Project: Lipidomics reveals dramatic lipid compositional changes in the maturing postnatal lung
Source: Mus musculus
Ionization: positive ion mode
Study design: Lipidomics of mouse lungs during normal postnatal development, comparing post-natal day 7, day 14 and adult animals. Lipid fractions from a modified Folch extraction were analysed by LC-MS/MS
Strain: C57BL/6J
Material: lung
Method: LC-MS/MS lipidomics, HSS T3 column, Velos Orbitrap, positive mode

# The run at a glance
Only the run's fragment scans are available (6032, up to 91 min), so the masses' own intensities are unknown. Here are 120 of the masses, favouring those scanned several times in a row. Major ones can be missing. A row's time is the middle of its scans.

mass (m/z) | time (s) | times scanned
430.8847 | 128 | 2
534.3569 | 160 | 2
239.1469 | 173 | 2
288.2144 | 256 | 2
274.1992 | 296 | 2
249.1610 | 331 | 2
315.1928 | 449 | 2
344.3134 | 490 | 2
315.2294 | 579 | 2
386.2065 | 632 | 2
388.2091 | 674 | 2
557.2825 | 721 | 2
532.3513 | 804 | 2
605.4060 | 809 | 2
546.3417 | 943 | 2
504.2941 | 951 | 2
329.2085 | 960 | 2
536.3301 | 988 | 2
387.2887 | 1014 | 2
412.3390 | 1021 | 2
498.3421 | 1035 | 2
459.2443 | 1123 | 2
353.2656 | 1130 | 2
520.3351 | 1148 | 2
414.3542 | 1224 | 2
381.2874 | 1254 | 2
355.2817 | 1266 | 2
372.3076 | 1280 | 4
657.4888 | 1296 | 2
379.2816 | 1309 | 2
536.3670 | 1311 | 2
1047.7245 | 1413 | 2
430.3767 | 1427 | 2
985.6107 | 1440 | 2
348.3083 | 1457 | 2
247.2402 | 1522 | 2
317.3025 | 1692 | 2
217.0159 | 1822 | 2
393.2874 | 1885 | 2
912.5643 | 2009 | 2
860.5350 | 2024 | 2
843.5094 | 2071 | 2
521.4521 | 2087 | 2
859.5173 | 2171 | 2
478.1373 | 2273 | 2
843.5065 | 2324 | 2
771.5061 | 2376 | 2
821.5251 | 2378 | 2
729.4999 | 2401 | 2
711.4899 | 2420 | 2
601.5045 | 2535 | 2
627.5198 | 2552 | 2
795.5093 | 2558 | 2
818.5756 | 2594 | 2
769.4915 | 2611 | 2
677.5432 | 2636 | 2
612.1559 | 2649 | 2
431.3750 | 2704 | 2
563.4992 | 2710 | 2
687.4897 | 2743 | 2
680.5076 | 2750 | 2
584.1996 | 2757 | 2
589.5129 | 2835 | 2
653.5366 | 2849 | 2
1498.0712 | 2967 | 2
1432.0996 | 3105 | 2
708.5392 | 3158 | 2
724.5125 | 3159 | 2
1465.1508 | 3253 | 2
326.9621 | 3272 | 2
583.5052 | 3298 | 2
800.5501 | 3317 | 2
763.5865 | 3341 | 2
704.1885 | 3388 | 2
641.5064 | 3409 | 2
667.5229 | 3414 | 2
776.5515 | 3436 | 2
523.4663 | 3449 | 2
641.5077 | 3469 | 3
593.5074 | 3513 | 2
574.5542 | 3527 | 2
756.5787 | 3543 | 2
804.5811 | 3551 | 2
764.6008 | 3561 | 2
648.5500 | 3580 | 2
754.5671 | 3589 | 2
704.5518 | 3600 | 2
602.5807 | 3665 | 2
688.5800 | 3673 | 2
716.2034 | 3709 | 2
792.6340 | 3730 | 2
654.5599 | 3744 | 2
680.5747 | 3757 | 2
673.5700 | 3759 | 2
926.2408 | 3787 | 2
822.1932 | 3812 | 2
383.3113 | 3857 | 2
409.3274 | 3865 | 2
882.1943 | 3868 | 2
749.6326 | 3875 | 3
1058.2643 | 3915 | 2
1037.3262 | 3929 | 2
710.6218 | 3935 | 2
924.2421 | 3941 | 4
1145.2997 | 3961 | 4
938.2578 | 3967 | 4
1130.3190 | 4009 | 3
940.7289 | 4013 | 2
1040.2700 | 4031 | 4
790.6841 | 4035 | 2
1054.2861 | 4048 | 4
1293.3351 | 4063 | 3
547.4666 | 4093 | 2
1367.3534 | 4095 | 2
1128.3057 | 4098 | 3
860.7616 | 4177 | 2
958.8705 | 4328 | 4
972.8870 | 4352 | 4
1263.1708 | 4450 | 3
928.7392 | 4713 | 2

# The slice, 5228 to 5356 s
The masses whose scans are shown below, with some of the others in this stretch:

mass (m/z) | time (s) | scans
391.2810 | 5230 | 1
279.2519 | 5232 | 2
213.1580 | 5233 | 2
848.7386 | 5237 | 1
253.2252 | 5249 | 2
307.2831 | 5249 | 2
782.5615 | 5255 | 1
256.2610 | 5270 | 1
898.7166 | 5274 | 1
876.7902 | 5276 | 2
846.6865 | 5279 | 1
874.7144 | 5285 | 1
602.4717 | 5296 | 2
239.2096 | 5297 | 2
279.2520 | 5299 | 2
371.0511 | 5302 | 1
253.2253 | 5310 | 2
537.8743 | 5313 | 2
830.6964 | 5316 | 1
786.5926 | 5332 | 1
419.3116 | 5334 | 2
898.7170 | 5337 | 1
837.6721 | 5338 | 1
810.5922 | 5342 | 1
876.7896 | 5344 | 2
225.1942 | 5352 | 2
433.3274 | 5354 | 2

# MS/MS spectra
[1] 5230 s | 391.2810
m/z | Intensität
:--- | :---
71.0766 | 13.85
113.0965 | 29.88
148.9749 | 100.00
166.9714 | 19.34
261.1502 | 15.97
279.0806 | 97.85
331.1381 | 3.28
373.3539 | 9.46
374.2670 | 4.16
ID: Ion formula probably C24H39O4+. Much of the strong signal is not assigned to this ion.

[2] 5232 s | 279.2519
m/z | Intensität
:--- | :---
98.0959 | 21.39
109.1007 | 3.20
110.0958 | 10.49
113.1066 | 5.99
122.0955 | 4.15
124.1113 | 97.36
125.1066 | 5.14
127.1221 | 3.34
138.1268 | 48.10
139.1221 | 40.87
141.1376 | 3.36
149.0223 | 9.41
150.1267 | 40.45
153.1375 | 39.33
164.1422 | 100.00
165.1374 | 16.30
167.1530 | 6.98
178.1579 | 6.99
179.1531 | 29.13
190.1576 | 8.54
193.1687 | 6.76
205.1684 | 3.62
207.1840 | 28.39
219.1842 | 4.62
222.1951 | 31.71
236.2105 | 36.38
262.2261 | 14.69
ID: Likely formula C16H30N4 ([M+H]+, ion C16H31N4+).

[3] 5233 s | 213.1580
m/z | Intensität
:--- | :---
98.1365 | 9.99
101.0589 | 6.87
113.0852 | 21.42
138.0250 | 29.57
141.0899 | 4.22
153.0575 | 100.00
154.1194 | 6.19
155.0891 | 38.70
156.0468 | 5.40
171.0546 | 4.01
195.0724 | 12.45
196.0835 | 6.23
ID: Ion formula C11H21N2O2+; adduct and structure open. This scan alone may not settle the call. Much of the strong signal is not assigned to this ion.

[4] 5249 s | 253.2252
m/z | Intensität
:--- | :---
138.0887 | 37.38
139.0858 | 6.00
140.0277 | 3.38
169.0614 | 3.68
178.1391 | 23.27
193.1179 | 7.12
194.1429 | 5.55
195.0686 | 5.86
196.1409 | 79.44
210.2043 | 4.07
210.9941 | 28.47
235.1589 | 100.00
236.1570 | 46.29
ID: Ion formula C15H29N2O+; adduct and structure open. This scan alone may not settle the call. Much of the strong signal is not assigned to this ion.

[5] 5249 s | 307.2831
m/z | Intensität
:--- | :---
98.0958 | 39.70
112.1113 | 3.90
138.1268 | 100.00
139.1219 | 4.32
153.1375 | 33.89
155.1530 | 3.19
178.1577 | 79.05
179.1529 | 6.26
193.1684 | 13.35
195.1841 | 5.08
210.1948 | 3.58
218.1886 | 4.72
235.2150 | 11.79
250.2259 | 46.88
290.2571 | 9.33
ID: Fragment formulas: 250.2259 C15H28N3+, 178.1577 C12H20N+, 138.1268 C9H16N+. Likely formula C18H34N4 ([M+H]+, ion C18H35N4+).
Ranked candidates for C18H34N4 [M+H]+:
  CC1(C)CC(=NN=C2CC(C)(C)NC(C)(C)C2)CC(C)(C)N1 0.22
  CCC1CC(=NN=C2CC(C)(C)NC(C)(C)C2)CC(C)(C)N1 0.09
  none of these 0.69

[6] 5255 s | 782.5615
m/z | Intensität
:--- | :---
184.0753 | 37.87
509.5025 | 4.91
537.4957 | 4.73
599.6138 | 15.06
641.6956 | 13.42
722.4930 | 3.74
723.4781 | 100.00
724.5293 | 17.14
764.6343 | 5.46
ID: Ion formula probably C44H81NO8P+.

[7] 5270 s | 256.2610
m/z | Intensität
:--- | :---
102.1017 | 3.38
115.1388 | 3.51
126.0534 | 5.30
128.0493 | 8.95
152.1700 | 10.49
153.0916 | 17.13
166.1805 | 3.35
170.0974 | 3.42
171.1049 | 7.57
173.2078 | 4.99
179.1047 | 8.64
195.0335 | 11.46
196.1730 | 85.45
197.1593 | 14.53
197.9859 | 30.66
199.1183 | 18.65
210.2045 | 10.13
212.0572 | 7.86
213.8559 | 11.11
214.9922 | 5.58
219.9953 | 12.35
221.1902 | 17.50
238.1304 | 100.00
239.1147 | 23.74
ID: Ion formula probably C16H34NO+. Much of the strong signal is not assigned to this ion.

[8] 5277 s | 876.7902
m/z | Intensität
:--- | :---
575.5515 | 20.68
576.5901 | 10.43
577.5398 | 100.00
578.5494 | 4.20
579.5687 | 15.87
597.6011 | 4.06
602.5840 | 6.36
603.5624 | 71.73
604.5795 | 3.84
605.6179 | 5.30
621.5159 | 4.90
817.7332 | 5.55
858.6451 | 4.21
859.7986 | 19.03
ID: Ion formula C55H106NO6+; adduct and structure open. This scan alone may not settle the call.

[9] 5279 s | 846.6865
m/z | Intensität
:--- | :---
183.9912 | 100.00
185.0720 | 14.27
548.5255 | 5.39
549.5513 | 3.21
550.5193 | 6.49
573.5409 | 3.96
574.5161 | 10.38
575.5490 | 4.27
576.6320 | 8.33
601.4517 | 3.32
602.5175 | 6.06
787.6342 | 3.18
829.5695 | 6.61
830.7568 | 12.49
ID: Ion formula probably C48H97NO8P+. Class: Glycerophospholipids.

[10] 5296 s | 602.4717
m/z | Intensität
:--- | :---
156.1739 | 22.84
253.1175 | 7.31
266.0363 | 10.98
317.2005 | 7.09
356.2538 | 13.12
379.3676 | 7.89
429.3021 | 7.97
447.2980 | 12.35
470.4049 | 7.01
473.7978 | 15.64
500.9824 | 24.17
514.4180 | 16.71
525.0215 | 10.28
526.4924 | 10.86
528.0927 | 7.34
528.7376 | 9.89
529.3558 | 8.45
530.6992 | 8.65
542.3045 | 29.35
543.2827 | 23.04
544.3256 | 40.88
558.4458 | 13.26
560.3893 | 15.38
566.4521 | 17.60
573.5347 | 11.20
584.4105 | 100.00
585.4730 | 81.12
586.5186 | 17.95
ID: Mass differences fit 2 H2O to 566.4521. Ion formula probably C37H64NO5+.

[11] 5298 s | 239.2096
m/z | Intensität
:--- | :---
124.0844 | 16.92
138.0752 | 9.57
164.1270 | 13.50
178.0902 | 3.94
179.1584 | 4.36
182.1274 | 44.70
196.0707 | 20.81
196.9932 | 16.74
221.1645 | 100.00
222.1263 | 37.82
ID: Ion formula C14H27N2O+; adduct and structure open. This scan alone may not settle the call. Much of the strong signal is not assigned to this ion.

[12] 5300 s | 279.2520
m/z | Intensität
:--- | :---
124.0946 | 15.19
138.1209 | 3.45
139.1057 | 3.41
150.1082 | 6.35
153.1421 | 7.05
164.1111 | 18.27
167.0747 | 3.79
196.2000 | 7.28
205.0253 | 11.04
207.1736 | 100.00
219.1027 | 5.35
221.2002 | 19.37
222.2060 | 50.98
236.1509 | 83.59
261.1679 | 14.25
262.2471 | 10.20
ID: Ion formula probably C16H31N4+. This scan alone may not settle the call. Much of the strong signal is not assigned to this ion.

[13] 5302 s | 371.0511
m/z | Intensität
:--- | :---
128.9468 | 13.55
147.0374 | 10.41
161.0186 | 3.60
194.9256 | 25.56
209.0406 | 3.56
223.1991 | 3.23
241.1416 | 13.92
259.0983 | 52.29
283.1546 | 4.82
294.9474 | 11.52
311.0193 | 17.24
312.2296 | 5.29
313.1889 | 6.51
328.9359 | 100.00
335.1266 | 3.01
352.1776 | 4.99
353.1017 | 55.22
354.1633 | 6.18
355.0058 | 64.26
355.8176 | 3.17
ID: Likely metal adduct ion. This scan alone may not settle the call.

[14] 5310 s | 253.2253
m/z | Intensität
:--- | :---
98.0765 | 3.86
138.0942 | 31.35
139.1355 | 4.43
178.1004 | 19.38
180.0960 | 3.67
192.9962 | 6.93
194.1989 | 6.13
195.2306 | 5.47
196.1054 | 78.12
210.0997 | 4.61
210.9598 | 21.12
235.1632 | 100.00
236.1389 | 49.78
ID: Ion formula C15H29N2O+; adduct and structure open. This scan alone may not settle the call. Much of the strong signal is not assigned to this ion.

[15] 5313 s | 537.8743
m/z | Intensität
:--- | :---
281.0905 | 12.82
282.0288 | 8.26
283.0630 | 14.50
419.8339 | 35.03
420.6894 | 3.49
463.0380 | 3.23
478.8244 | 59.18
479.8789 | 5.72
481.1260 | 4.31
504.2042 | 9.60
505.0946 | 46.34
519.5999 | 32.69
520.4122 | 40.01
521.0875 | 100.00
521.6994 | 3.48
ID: Likely inorganic or metal-containing ion. This scan alone may not settle the call.

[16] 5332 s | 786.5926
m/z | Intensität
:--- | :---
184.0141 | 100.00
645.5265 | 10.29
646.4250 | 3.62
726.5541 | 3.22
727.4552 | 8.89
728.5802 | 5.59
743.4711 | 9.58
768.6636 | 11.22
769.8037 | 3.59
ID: Ion formula probably C44H85NO8P+. Class: Glycerophospholipids.

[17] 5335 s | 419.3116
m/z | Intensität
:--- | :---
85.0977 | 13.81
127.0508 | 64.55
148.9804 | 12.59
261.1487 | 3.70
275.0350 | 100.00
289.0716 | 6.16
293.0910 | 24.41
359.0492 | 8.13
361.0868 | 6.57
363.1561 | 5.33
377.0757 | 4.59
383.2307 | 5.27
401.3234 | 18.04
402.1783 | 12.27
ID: Ion formula probably C26H43O4+. This scan alone may not settle the call. Much of the strong signal is not assigned to this ion.

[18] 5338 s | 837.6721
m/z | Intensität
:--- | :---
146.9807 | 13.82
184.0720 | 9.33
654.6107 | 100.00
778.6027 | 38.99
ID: Mass differences fit C3H9N to 778.6027. Assigned ions: 778.6027 C44H86NNaO6P+, 654.6107 C42H81NNaO2+, 146.9807 C2H5NaO4P+. Likely the lipid SM 42:1;O2 (C47H95N2O6P, [M+Na]+).

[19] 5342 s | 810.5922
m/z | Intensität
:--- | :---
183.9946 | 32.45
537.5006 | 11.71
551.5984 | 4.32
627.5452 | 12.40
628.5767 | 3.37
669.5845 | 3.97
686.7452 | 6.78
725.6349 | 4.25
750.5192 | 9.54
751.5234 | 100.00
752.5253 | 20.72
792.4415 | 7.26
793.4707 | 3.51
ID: Ion formula probably C46H85NO8P+. This scan alone may not settle the call.

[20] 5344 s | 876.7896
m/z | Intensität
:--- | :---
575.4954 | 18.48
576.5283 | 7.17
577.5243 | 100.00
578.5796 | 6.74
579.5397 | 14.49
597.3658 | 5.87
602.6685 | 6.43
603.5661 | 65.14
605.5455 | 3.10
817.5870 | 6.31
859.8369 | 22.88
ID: Ion formula C55H106NO6+; adduct and structure open. This scan alone may not settle the call.

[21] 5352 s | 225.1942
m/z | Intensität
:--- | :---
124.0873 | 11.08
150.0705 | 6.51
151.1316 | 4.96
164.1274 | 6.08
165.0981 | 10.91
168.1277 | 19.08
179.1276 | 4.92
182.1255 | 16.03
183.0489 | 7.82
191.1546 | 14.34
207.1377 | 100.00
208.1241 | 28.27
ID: Ion formula probably C13H25N2O+. Much of the strong signal is not assigned to this ion.

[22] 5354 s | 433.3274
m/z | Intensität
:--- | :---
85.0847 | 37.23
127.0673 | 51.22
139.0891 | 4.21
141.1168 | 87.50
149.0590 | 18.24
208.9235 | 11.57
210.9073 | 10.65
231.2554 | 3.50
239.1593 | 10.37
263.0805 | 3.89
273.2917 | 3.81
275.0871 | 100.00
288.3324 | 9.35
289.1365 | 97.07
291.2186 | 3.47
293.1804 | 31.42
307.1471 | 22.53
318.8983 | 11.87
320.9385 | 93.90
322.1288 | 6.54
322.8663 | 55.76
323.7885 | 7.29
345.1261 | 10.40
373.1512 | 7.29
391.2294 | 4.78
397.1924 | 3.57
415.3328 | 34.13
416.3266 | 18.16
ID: Ion formula probably C27H45O4+. Much of the strong signal is not assigned to this ion.

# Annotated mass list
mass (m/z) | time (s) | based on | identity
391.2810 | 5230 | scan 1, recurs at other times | tentatively C24H39O4+ (the spectrum may be mixed) (perhaps background, or a peak's tail)
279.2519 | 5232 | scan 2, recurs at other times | probably C16H30N4 [M+H]+ (perhaps background, or a peak's tail)
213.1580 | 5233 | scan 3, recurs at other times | probably C11H21N2O2+ (the spectrum may be mixed) (perhaps background, or a peak's tail)
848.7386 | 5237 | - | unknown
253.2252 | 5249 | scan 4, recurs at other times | probably C15H29N2O+ (the spectrum may be mixed) (perhaps background, or a peak's tail)
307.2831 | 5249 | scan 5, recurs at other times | probably C18H34N4 [M+H]+ (perhaps background, or a peak's tail)
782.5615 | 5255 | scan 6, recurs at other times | tentatively C44H81NO8P+ (perhaps background, or a peak's tail)
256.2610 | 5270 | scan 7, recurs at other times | tentatively C16H34NO+ (the spectrum may be mixed) (perhaps background, or a peak's tail)
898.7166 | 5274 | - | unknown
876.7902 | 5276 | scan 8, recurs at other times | probably C55H106NO6+ (perhaps background, or a peak's tail)
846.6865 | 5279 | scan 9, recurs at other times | tentatively C48H97NO8P+ (perhaps background, or a peak's tail)
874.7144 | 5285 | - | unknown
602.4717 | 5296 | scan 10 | tentatively C37H64NO5+
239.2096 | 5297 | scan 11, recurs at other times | probably C14H27N2O+ (the spectrum may be mixed) (perhaps background, or a peak's tail)
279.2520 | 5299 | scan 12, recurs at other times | tentatively C16H31N4+ (the spectrum may be mixed) (perhaps background, or a peak's tail)
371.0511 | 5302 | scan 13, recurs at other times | probably a metal adduct ion (perhaps background, or a peak's tail)
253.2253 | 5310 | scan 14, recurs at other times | probably C15H29N2O+ (the spectrum may be mixed) (perhaps background, or a peak's tail)
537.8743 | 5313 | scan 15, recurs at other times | probably an inorganic or metal-containing ion (perhaps background, or a peak's tail)
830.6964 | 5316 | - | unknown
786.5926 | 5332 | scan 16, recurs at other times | tentatively C44H85NO8P+ (perhaps background, or a peak's tail)
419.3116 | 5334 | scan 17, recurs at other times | tentatively C26H43O4+ (the spectrum may be mixed) (perhaps background, or a peak's tail)
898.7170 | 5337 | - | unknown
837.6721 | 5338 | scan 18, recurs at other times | likely SM 42:1;O2, C47H95N2O6P [M+Na]+ (perhaps background, or a peak's tail)
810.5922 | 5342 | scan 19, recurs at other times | tentatively C46H85NO8P+ (perhaps background, or a peak's tail)
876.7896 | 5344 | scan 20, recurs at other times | probably C55H106NO6+ (perhaps background, or a peak's tail)
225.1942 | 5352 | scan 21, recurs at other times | tentatively C13H25N2O+ (the spectrum may be mixed) (perhaps background, or a peak's tail)
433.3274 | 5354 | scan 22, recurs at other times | tentatively C27H45O4+ (the spectrum may be mixed) (perhaps background, or a peak's tail)